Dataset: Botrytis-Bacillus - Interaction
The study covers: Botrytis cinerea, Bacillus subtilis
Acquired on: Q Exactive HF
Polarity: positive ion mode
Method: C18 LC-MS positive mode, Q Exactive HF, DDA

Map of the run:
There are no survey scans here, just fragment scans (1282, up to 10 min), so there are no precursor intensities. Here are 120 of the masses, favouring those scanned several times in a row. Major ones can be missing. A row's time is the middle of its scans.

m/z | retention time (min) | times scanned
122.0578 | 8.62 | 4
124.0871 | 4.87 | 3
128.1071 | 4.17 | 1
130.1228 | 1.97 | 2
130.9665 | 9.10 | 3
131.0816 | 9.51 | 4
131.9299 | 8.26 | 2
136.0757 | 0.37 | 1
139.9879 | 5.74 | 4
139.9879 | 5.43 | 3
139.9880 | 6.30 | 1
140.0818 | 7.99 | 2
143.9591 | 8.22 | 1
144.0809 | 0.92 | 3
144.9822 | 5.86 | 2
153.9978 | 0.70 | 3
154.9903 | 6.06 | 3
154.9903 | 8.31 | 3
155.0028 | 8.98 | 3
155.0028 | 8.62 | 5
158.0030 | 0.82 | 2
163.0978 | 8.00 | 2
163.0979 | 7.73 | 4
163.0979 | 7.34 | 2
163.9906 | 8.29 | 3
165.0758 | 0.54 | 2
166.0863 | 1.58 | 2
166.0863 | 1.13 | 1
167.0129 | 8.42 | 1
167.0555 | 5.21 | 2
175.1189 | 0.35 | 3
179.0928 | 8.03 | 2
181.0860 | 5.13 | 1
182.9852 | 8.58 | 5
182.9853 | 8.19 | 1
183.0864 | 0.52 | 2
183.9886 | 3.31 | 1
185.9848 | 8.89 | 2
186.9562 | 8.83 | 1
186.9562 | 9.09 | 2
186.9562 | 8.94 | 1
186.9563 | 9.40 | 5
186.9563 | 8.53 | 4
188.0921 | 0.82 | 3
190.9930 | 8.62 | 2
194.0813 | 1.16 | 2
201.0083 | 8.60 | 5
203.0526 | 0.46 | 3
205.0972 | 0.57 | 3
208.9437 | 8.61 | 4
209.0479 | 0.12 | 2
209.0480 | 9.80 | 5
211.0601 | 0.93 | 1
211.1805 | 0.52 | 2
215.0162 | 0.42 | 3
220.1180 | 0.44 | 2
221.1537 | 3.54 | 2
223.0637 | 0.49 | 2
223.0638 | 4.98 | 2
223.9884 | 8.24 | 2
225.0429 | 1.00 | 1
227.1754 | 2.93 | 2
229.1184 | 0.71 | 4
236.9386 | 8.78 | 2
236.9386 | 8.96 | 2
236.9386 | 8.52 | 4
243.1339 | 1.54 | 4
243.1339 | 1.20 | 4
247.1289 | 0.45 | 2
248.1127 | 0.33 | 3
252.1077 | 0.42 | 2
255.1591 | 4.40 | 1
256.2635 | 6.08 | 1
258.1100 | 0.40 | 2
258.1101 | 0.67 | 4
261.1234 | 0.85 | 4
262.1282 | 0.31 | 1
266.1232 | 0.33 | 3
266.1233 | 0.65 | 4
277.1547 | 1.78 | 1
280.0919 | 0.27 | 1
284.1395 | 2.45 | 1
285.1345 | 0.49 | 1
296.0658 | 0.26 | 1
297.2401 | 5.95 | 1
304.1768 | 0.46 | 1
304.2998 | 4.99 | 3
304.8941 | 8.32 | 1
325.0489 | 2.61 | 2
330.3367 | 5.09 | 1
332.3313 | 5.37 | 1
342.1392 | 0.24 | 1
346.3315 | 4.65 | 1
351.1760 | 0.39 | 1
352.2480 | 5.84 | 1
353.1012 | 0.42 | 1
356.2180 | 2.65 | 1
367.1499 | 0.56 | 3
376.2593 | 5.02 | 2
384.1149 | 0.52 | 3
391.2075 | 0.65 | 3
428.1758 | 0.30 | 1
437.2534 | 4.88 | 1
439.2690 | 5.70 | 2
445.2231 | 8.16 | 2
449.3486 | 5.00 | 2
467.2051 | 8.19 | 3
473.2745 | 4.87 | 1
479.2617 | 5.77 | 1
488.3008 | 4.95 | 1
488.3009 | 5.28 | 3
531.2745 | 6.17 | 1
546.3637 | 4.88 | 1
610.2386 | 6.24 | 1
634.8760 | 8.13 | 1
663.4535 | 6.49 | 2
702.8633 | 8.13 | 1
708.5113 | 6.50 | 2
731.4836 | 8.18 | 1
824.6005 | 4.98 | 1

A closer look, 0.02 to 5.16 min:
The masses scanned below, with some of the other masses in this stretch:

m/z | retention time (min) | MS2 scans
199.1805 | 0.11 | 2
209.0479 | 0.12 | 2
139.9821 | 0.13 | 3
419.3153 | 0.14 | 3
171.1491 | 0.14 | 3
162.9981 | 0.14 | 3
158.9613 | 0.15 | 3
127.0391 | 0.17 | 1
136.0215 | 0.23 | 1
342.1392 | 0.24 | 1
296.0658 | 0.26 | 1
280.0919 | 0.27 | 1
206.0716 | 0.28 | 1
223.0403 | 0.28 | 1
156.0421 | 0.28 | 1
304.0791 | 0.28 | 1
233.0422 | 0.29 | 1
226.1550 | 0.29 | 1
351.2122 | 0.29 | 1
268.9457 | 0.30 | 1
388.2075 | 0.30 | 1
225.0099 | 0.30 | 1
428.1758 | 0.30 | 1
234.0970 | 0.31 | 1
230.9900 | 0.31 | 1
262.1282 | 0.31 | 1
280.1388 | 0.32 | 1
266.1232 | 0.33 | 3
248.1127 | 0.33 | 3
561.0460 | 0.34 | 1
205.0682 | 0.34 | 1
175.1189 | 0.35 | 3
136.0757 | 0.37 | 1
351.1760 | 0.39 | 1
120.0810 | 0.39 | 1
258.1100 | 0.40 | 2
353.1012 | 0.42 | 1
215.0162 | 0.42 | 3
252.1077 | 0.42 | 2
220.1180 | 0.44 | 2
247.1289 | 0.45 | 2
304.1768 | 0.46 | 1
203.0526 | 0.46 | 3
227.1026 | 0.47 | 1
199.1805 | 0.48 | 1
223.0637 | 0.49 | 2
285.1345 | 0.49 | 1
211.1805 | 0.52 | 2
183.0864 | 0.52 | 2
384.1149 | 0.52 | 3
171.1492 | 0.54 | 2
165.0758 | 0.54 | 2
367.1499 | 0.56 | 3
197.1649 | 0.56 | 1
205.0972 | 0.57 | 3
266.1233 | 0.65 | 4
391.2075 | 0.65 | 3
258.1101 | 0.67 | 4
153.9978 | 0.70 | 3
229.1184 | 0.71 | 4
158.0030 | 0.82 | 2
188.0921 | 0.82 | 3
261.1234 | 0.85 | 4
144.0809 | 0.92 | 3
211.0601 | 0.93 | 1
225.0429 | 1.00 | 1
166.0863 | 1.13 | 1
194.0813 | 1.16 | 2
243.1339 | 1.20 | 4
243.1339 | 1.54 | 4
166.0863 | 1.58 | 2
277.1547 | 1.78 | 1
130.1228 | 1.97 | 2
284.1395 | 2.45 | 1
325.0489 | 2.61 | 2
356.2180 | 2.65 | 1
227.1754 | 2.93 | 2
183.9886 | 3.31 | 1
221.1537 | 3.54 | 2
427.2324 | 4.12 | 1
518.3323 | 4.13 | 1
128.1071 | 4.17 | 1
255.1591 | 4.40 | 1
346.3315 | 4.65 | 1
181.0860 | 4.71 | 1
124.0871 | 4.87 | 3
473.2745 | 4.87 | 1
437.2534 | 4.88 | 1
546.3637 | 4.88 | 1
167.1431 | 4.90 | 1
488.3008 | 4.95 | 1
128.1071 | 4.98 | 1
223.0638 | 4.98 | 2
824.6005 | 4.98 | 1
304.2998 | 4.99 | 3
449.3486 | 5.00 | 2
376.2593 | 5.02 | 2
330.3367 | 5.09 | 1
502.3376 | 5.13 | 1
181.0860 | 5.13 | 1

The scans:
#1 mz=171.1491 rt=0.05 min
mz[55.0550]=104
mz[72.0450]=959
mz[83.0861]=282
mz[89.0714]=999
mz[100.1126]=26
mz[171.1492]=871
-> C9H19N2O+; most likely C9H18N2O as [M+H]+. No structure assigned.
Peaks: 55.0550: C4H7+ | 72.0450: C3H6NO+ | 83.0861: C6H11+ | 89.0714: C3H9N2O+ | 171.1492: precursor
Chance of each structure for C9H18N2O [M+H]+: 3-Cyclohexyl-1,1-dimethylurea, CN(C)C(=O)NC1CCCCC1 0.28 | none of these 0.72

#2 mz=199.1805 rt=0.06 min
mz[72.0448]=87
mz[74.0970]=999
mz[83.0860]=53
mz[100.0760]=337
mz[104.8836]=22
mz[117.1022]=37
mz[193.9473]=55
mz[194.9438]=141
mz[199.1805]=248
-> C11H23N2O+; most likely C11H22N2O as [M+H]+. No structure assigned.
Peaks: 72.0448: C3H6NO+ | 74.0970: C4H12N+ | 83.0860: C6H11+ | 100.0760: C5H10NO+ | 199.1805: precursor
Chance of each structure for C11H22N2O [M+H]+: 3-cyclohexyl-1,1-diethylurea, CCN(CC)C(=O)NC1CCCCC1 0.20 | none of these 0.80

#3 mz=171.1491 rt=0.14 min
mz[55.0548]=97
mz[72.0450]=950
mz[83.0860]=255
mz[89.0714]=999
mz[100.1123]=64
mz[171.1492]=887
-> C9H19N2O+; most likely C9H18N2O as [M+H]+. No structure assigned.
Peaks: 55.0548: C4H7+ | 72.0450: C3H6NO+ | 83.0860: C6H11+ | 89.0714: C3H9N2O+ | 100.1123: C6H14N+ | 171.1492: precursor
Chance of each structure for C9H18N2O [M+H]+: 3-Cyclohexyl-1,1-dimethylurea, CN(C)C(=O)NC1CCCCC1 0.28 | none of these 0.72

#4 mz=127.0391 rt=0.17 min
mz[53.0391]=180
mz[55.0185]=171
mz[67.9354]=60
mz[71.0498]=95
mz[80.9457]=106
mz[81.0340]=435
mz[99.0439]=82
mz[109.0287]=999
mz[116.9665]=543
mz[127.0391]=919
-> Ion formula C6H7O3+; adduct and structure open.
Peaks: 53.0391: C4H5+ | 55.0185: C3H3O+ | 71.0498: C4H7O+ | 81.0340: C5H5O+ | 99.0439: C5H7O2+ | 109.0287: C6H5O2+ | 127.0391: precursor

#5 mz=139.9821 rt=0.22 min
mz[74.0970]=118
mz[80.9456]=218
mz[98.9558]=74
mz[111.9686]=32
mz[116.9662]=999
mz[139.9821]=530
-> Likely inorganic or metal-containing ion.

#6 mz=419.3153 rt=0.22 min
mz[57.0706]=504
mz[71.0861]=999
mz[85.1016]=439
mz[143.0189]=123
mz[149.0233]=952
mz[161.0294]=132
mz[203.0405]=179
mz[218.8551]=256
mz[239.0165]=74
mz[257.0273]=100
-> C26H43O4+; most likely C26H42O4 as [M+H]+. No structure assigned. Class: Benzene and substituted derivatives.
Peaks: 57.0706: C4H9+ | 71.0861: C5H11+ | 85.1016: C6H13+ | 149.0233: C8H5O3+

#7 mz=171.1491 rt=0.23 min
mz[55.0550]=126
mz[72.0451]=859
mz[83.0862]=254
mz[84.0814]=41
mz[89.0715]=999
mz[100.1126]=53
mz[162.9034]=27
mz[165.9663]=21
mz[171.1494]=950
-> C9H19N2O+; most likely C9H18N2O as [M+H]+. No structure assigned.
Peaks: 55.0550: C4H7+ | 72.0451: C3H6NO+ | 83.0862: C6H11+ | 84.0814: C5H10N+ | 89.0715: C3H9N2O+ | 100.1126: C6H14N+ | 171.1494: precursor
Chance of each structure for C9H18N2O [M+H]+: 3-Cyclohexyl-1,1-dimethylurea, CN(C)C(=O)NC1CCCCC1 0.28 | none of these 0.72

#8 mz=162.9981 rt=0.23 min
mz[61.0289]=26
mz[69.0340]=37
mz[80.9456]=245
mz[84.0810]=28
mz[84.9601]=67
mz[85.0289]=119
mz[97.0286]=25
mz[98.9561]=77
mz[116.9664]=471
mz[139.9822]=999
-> Likely inorganic or metal-containing ion. This scan alone may not settle the call.

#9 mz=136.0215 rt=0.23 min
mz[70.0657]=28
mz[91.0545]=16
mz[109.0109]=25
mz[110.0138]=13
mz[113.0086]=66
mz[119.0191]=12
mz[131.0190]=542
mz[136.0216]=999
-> Ion formula C7H6NS+; adduct and structure open. This scan alone may not settle the call.

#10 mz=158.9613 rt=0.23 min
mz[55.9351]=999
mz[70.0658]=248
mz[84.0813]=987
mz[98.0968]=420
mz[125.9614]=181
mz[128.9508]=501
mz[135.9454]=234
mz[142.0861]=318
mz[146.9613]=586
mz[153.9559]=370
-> Likely iron adduct ion: FeC3H5NO3+.

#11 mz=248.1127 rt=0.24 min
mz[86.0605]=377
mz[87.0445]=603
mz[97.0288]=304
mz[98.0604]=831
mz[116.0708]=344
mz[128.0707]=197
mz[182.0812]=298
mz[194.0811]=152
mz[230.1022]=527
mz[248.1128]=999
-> Ion formula C10H18NO6+; adduct and structure open. Class: Carboxylic acids and derivatives.
Peaks: 86.0605: C4H8NO+ | 87.0445: C4H7O2+ | 97.0288: C5H5O2+ | 98.0604: C5H8NO+ | 116.0708: C5H10NO2+ | 128.0707: C6H10NO2+ | 182.0812: C9H12NO3+ | 194.0811: C10H12NO3+ | 230.1022: C10H16NO5+ | 248.1128: precursor

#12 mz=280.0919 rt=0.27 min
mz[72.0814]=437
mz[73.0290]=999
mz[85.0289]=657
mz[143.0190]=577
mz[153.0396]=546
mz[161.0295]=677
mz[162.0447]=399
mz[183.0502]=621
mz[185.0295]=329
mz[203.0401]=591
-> Ion formula C8H20NNaO6P+; adduct and structure open. This scan alone may not settle the call.

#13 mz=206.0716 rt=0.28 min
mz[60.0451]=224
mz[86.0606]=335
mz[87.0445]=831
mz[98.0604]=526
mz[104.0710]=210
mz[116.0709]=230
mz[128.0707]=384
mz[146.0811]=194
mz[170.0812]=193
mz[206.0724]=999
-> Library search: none. Formula: undetermined. Small ions: 146.0811 C6H12NO3+, 128.0707 C6H10NO2+.

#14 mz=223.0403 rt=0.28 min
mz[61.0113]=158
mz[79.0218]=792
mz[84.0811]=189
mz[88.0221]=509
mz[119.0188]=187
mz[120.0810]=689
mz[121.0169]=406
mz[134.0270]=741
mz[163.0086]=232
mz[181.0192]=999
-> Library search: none. Formula: undetermined. Small ions: 84.0811 C5H10N+. Often a marker: 84.0811 (lysine or pipecolate immonium); isomers are possible.

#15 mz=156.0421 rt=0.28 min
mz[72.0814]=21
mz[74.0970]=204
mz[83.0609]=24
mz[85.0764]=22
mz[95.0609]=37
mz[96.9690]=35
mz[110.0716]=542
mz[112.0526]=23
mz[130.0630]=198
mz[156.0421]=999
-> Ion formula C8H7NNaO+; adduct and structure open. Another ion of the same compound would help confirm this.

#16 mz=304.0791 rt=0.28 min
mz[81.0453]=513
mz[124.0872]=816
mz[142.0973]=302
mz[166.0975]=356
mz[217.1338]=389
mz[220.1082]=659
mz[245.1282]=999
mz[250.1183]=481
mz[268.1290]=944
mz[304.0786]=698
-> Tentative composition C13H15NNaO6+. Another ion of the same compound would help confirm this. Some main peaks are unassigned, so the spectrum may be mixed.

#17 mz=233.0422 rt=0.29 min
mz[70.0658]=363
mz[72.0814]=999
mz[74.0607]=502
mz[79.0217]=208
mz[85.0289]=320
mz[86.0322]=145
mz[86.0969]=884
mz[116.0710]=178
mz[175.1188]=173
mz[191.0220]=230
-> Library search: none. Formula: undetermined. Small ions: 116.0710 C5H10NO2+, 85.0289 C4H5O2+, 74.0607 C3H8NO+, 72.0814 C4H10N+, 70.0658 C4H8N+. Often a marker: 70.0658 (proline immonium); isomers are possible.

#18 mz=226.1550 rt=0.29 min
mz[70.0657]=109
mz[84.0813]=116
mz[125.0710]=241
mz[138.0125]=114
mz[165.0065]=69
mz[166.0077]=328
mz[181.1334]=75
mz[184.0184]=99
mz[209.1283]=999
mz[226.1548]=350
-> C11H20N3O2+; most likely C11H19N3O2 as [M+H]+. No structure assigned. Class: Carboxylic acids and derivatives.
Peaks: 70.0657: C4H8N+ | 84.0813: C5H10N+ | 125.0710: C6H9N2O+ | 181.1334: C10H17N2O+ | 209.1283: C11H17N2O2+ | 226.1548: precursor

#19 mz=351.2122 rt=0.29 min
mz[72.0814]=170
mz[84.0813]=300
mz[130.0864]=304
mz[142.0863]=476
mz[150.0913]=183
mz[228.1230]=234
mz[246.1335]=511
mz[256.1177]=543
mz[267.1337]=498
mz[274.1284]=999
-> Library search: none. Formula: undetermined. Small ions: 150.0913 C9H12NO+, 142.0863 C7H12NO2+, 130.0864 C6H12NO2+, 84.0813 C5H10N+, 72.0814 C4H10N+. Often a marker: 84.0813 (lysine or pipecolate immonium); isomers are possible.

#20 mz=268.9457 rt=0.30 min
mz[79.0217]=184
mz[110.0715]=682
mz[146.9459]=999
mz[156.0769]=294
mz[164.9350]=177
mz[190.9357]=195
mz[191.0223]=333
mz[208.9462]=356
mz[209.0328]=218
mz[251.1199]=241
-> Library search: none. Formula: undetermined.

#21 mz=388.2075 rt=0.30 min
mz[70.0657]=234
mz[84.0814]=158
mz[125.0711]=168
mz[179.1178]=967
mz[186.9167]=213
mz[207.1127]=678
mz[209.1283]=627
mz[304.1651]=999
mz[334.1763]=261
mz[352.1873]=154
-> C17H30N3O7+; most likely C17H29N3O7 as [M+H]+. No structure assigned. Class: Carboxylic acids and derivatives.
Peaks: 70.0657: C4H8N+ | 84.0814: C5H10N+ | 125.0711: C6H9N2O+ | 179.1178: C10H15N2O+ | 207.1127: C11H15N2O2+ | 209.1283: C11H17N2O2+ | 334.1763: C17H24N3O4+ | 352.1873: C17H26N3O5+
Chance of each structure for C17H29N3O7 [M+H]+: O=C(CNCCCCC1NC(=O)C2CCCN2C1=O)C(O)C(O)C(O)CO (in silico) 0.20 | none of these 0.80

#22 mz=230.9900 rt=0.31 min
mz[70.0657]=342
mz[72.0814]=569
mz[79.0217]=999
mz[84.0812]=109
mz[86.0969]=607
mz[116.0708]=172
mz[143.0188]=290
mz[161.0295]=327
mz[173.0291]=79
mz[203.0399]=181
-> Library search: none. Formula: undetermined.

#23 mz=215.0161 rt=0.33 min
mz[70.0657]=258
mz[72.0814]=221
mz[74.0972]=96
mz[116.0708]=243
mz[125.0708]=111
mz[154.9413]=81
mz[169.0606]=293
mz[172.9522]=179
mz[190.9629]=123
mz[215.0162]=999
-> Likely inorganic or metal-containing ion. This scan alone may not settle the call.

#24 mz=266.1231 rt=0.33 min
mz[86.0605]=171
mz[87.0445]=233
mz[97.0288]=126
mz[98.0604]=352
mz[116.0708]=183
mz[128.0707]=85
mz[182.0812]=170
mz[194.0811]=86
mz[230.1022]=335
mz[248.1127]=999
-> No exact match. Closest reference: a known compound, O=CC(NCC(O)CO)C(O)C(O)C(O)CO ([M+H]+ 254.1234), shifted by +12.0000 (+C). (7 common, 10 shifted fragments) So [M+H]+ of C10H19NO7. The scaffold is a hypothesis.
Peaks: 86.0605: C4H8NO+ | 97.0288: C5H5O2+ | 98.0604: C5H8NO+ | 116.0708: C5H10NO2+ | 128.0707: C6H10NO2+ | 182.0812: C9H12NO3+ | 194.0811: C10H12NO3+ | 230.1022: C10H16NO5+ | 248.1127: C10H18NO6+

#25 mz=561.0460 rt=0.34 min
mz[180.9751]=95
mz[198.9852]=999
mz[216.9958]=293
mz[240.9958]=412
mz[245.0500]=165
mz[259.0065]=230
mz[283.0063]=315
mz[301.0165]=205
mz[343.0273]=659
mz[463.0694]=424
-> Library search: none. Formula: undetermined. Precursor loses H3PO4 to 463.0694.

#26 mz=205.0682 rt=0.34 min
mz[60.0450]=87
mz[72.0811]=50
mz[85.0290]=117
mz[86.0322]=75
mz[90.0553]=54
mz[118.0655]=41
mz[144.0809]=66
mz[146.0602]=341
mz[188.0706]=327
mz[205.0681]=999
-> Ion formula C6H14NaO6+; adduct and structure open. Another ion of the same compound would help confirm this.

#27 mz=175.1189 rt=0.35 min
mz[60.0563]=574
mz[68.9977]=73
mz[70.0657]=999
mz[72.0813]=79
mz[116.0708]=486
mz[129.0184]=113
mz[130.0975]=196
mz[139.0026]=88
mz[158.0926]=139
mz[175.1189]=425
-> [M+H]+, C6H14N4O2, N=C(N)NCCCC(N)C(=O)O, Arginine [level 2].
Peaks: 70.0657: C4H8N+ | 72.0813: C4H10N+ | 116.0708: C5H10NO2+ | 130.0975: C5H12N3O+ | 158.0926: C6H12N3O2+ | 175.1189: precursor

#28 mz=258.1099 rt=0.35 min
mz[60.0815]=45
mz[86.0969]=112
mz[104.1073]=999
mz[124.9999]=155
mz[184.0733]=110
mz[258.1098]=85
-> Level 2: Glycero-3-phosphocholine | C8H21NO6P | [M]+ | C[N+](C)(C)CCOP(=O)(O)OCC(O)CO.
Peaks: 60.0815: C3H10N+ | 86.0969: C5H12N+ | 104.1073: C5H14NO+ | 124.9999: C2H6O4P+ | 184.0733: C5H15NO4P+ | 258.1098: precursor

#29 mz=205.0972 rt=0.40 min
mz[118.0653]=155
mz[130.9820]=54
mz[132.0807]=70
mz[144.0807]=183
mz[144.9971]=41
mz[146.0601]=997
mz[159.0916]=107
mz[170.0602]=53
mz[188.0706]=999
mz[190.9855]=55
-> Neutral formula C11H12N2O2 ([M+H]+); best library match Tryptophan, SMILES NC(Cc1c[nH]c2ccccc12)C(=O)O. Could also be O=C(O)CNCc1c[nH]c2ccccc12.
Peaks: 118.0653: C8H8N+ | 132.0807: C9H10N+ | 144.0807: C10H10N+ | 146.0601: C9H8NO+ | 159.0916: C10H11N2+ | 170.0602: C11H8NO+ | 188.0706: C11H10NO2+

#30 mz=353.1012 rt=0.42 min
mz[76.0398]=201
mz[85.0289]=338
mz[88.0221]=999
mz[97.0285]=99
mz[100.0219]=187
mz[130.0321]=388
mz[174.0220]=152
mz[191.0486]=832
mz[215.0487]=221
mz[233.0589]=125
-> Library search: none. Ranked ion formulas (unconfirmed): C12H21N2O8S+, score 0.73. The first would be C12H20N2O8S as [M+H]+. Under C12H21N2O8S+: assigned ions: 233.0589 C8H13N2O4S+, 215.0487 C8H11N2O3S+, 191.0486 C6H11N2O3S+, 174.0220 C6H8NO3S+, 130.0321 C5H8NOS+, 100.0219 C4H6NS+, 97.0285 C5H5O2+, 88.0221 C3H6NS+, 85.0289 C4H5O2+, 76.0398 C2H6NO2+. Precursor loses C6H10O5 to 191.0486.

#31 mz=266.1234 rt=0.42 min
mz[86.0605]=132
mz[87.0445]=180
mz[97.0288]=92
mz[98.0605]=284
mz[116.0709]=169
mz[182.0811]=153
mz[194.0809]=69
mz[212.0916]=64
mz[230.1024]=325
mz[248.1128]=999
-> Level 3: related to the [M+H]+ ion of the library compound, O=CC(NCC(O)CO)C(O)C(O)C(O)CO, with +C (+12.0000 Da). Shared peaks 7, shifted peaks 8. Likely C10H19NO7, observed as [M+H]+. The formula is firmer than the structure.
Peaks: 86.0605: C4H8NO+ | 97.0288: C5H5O2+ | 98.0605: C5H8NO+ | 116.0709: C5H10NO2+ | 182.0811: C9H12NO3+ | 194.0809: C10H12NO3+ | 212.0916: C10H14NO4+ | 230.1024: C10H16NO5+ | 248.1128: C10H18NO6+

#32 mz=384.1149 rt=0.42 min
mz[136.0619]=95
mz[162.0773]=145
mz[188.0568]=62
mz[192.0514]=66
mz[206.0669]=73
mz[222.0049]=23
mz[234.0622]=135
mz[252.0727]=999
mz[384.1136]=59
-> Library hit: S-N6-succinyladenosine; C14H17N5O8; [M+H]+; O=C(O)CC(Nc1ncnc2c1ncn2C1OC(CO)C(O)C1O)C(=O)O. (Purine nucleosides).
Peaks: 136.0619: C5H6N5+ protonated adenine | 384.1136: precursor

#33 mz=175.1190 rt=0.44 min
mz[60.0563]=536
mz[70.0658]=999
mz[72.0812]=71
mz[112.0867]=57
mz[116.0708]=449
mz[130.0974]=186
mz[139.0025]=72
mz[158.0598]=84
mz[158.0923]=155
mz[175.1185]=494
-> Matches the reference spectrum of Arginine. Formula C6H14N4O2, ion [M+H]+, structure C(CNC(=N)N)CC(N)C(=O)O.
Peaks: 70.0658: C4H8N+ | 72.0812: C4H10N+ | 112.0867: C5H10N3+ | 116.0708: C5H10NO2+ | 130.0974: C5H12N3O+ | 158.0923: C6H12N3O2+ | 175.1185: precursor

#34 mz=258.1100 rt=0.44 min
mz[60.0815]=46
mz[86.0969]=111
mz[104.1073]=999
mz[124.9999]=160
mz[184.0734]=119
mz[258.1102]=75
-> [M]+, C8H21NO6P, C[N+](C)(C)CCOP(=O)(O)OCC(O)CO, Glycero-3-phosphocholine [level 2].
Peaks: 60.0815: C3H10N+ | 86.0969: C5H12N+ | 104.1073: C5H14NO+ | 124.9999: C2H6O4P+ | 184.0734: C5H15NO4P+ | 258.1102: precursor

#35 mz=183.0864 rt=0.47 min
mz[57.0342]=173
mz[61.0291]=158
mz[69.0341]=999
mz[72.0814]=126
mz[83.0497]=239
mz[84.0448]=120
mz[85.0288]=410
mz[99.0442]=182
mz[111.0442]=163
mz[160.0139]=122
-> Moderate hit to Mannitol, OCC(O)C(O)C(O)C(O)CO; C6H14O6 as [M+H]+. The formula is firmer than the structure. (Organic oxygen compounds / Organooxygen compounds).
Peaks: 57.0342: C3H5O+ | 61.0291: C2H5O2+ | 69.0341: C4H5O+ | 83.0497: C5H7O+ | 85.0288: C4H5O2+ | 99.0442: C5H7O2+ | 111.0442: C6H7O2+

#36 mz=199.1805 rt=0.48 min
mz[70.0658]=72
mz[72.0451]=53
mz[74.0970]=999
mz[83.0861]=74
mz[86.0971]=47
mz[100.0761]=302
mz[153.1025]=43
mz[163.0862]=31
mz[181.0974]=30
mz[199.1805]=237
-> C11H23N2O+; most likely C11H22N2O as [M+H]+. No structure assigned. Class: Organic carbonic acids and derivatives.
Peaks: 70.0658: C4H8N+ | 72.0451: C3H6NO+ | 74.0970: C4H12N+ | 83.0861: C6H11+ | 86.0971: C5H12N+ | 100.0761: C5H10NO+ | 199.1805: precursor
Chance of each structure for C11H22N2O [M+H]+: 3-cyclohexyl-1,1-diethylurea, CCN(CC)C(=O)NC1CCCCC1 0.20 | none of these 0.80

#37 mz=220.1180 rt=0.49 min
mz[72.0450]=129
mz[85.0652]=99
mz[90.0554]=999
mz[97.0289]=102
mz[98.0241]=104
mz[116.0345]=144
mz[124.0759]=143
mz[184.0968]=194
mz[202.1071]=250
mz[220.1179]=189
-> Level 2: pantothenic acid | C9H17NO5 | [M+H]+ | CC(C)(CO)C(O)C(=O)NCCC(=O)O. Compound class: Organic oxygen compounds > Organooxygen compounds.
Peaks: 72.0450: C3H6NO+ | 85.0652: C5H9O+ | 90.0554: C3H8NO2+ | 98.0241: C4H4NO2+ | 116.0345: C4H6NO3+ | 124.0759: C7H10NO+ | 184.0968: C9H14NO3+ | 202.1071: C9H16NO4+ | 220.1179: precursor

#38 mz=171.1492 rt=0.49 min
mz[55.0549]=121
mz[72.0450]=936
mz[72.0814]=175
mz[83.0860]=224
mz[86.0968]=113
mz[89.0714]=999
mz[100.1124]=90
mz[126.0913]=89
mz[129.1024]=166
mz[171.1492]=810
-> C9H19N2O+; most likely C9H18N2O as [M+H]+. No structure assigned.
Peaks: 55.0549: C4H7+ | 72.0450: C3H6NO+ | 72.0814: C4H10N+ | 83.0860: C6H11+ | 86.0968: C5H12N+ | 89.0714: C3H9N2O+ | 100.1124: C6H14N+ | 126.0913: C7H12NO+ | 129.1024: C6H13N2O+ | 171.1492: precursor

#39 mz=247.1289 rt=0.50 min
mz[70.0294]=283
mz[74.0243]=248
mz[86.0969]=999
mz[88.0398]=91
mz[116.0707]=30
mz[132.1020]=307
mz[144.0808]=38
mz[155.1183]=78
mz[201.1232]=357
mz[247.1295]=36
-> C10H19N2O5+; most likely C10H18N2O5 as [M+H]+. No structure assigned.
Peaks: 70.0294: C3H4NO+ | 74.0243: C2H4NO2+ | 86.0969: C5H12N+ | 88.0398: C3H6NO2+ | 132.1020: C6H14NO2+ | 155.1183: C8H15N2O+ | 201.1232: C9H17N2O3+ | 247.1295: precursor
Chance of each structure for C10H18N2O5 [M+H]+: beta-Aspartylleucine, CC(C)CC(NC(=O)CC(N)C(=O)O)C(=O)O 0.43 | Asp-Ile, CCC(C)C(NC(=O)C(N)CC(=O)O)C(=O)O 0.03 | none of these 0.54

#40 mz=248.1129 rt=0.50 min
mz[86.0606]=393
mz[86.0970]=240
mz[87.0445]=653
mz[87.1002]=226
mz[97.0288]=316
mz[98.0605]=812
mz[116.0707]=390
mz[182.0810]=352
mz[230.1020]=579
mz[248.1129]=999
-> Appears at about the same time as scan 24, and together they fit one molecule, C10H19NO7, as [M+H]+ there and [M+H-H2O]+ here. The ion is then C10H18NO6+.
Peaks: 86.0606: C4H8NO+ | 86.0970: C5H12N+ | 87.0445: C4H7O2+ | 97.0288: C5H5O2+ | 98.0605: C5H8NO+ | 116.0707: C5H10NO2+ | 182.0810: C9H12NO3+ | 230.1020: C10H16NO5+ | 248.1129: precursor

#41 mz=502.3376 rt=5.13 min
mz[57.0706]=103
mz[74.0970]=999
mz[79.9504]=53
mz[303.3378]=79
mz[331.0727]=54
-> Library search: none. Ranked ion formulas (unconfirmed): C26H48NO8+, score 0.34. Small ions: 74.0970 C4H12N+.

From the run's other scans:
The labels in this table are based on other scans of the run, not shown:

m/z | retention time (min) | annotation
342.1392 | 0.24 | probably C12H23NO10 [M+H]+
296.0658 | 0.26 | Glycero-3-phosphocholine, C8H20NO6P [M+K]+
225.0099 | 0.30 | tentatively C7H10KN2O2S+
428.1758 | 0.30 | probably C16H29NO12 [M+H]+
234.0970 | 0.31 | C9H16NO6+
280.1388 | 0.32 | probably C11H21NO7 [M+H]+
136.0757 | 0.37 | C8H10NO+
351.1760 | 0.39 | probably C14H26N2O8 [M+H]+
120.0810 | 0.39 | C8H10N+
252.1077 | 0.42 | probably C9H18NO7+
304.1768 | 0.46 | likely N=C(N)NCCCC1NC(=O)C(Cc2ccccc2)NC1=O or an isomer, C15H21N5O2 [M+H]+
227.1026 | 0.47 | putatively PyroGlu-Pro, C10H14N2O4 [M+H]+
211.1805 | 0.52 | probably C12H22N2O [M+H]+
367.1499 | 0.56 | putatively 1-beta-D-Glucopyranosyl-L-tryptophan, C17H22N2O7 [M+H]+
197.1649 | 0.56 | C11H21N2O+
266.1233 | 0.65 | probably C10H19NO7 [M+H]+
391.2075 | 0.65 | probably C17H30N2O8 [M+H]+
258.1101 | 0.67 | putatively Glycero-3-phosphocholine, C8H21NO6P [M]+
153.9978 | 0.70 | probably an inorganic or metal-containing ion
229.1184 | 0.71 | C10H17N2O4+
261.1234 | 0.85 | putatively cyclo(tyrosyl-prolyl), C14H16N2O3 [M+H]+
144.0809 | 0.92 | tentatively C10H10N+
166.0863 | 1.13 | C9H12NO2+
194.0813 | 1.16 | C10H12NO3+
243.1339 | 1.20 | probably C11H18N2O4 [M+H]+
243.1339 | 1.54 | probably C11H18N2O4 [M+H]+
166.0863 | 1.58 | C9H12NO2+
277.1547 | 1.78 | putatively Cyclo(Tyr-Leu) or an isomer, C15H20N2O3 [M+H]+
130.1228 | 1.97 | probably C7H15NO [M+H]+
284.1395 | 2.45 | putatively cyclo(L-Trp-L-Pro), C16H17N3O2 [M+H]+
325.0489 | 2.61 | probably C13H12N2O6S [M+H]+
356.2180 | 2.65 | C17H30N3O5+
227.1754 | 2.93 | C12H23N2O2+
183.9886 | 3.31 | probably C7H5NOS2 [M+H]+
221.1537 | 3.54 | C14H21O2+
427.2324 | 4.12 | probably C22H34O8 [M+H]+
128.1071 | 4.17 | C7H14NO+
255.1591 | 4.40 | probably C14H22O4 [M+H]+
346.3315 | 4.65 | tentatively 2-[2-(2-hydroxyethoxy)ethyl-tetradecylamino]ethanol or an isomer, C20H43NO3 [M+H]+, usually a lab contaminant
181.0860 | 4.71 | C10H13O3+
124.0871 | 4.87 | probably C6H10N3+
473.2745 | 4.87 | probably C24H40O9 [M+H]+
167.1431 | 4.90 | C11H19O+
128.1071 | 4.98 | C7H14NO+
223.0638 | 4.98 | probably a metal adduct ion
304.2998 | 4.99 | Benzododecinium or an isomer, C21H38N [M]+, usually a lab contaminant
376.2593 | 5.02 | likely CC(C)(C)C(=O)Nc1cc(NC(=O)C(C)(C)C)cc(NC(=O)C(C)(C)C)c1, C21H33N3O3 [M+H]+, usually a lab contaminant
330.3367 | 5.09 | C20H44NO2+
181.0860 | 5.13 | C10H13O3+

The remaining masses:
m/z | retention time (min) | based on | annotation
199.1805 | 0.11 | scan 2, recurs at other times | probably C11H22N2O [M+H]+ (perhaps background, or a peak's tail)
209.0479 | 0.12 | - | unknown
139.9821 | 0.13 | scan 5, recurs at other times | probably an inorganic or metal-containing ion (perhaps background, or a peak's tail)
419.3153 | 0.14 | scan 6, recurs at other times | probably C26H42O4 [M+H]+ (perhaps background, or a peak's tail)
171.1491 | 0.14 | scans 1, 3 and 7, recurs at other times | probably C9H18N2O [M+H]+ (perhaps background, or a peak's tail)
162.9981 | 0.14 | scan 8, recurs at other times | probably an inorganic or metal-containing ion (perhaps background, or a peak's tail)
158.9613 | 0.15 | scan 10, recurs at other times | probably an iron adduct ion (perhaps background, or a peak's tail)
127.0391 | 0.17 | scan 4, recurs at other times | C6H7O3+ (perhaps background, or a peak's tail)
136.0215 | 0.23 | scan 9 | probably C7H6NS+
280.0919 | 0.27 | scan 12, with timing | probably [M+Na]+ of the molecule that gives 296.0658 (Glycero-3-phosphocholine)
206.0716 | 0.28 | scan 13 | unknown
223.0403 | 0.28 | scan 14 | unknown
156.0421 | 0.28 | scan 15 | probably C8H7NNaO+
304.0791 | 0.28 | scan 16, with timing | tentatively C13H15NNaO6+ (the spectrum may be mixed), though it may just be [M+K]+ of the molecule that gives 266.1232 (C10H19NO7)
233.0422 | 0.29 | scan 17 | unknown
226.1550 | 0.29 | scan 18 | probably C11H19N3O2 [M+H]+
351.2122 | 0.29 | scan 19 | unknown
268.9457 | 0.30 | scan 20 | unknown
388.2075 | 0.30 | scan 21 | probably C17H29N3O7 [M+H]+
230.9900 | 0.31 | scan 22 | unknown
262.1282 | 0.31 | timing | probably [M+H-H2O]+ of the molecule that gives 280.1388 (C11H21NO7)
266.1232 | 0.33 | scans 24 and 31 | probably C10H19NO7 [M+H]+
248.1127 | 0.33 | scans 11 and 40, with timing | probably [M+H-H2O]+ of the molecule that gives 266.1232 (C10H19NO7)
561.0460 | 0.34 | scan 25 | unknown
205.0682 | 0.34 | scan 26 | probably C6H14NaO6+
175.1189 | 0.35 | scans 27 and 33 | putatively Arginine, C6H14N4O2 [M+H]+
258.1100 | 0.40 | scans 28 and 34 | putatively Glycero-3-phosphocholine, C8H21NO6P [M]+
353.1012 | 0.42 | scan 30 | unknown
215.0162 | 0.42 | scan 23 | probably an inorganic or metal-containing ion
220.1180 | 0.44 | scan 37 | putatively pantothenic acid, C9H17NO5 [M+H]+
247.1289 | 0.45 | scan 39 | probably C10H18N2O5 [M+H]+
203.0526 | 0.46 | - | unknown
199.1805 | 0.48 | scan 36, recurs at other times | probably C11H22N2O [M+H]+ (perhaps background, or a peak's tail)
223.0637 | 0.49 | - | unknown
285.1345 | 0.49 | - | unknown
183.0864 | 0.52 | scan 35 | tentatively Mannitol or an isomer, C6H14O6 [M+H]+
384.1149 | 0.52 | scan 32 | putatively S-N6-succinyladenosine, C14H17N5O8 [M+H]+
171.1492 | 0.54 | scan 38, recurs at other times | probably C9H18N2O [M+H]+ (perhaps background, or a peak's tail)
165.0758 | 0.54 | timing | probably [M+H-H2O]+ of the molecule that gives 183.0864 (tentatively Mannitol or an isomer)
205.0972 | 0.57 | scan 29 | putatively Tryptophan or an isomer, C11H12N2O2 [M+H]+
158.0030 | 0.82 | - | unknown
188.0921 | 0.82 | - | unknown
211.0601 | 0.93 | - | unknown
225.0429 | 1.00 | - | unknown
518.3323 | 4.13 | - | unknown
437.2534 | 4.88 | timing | probably [M+H-2H2O]+ of the molecule that gives 473.2745 (C24H40O9)
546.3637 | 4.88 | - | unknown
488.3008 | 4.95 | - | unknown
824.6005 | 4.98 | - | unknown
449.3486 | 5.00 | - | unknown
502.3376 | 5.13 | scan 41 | unknown

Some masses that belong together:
- At 0.26 min, 2 masses probably come from one molecule, Glycero-3-phosphocholine (C8H20NO6P): 296.0658 [M+K]+ and 280.0919 [M+Na]+.
- At 0.32 min, 2 masses probably come from one molecule, C11H21NO7: 280.1388 [M+H]+ and 262.1282 [M+H-H2O]+.
- At 0.33 min, 2 masses probably come from one molecule, C10H19NO7: 266.1232 [M+H]+ and 248.1127 [M+H-H2O]+.
- At 0.52 min, 2 masses probably come from one molecule, tentatively Mannitol or an isomer (C6H14O6): 183.0864 [M+H]+ and 165.0758 [M+H-H2O]+.
- At 4.87 min, 2 masses probably come from one molecule, C24H40O9: 473.2745 [M+H]+ and 437.2534 [M+H-2H2O]+.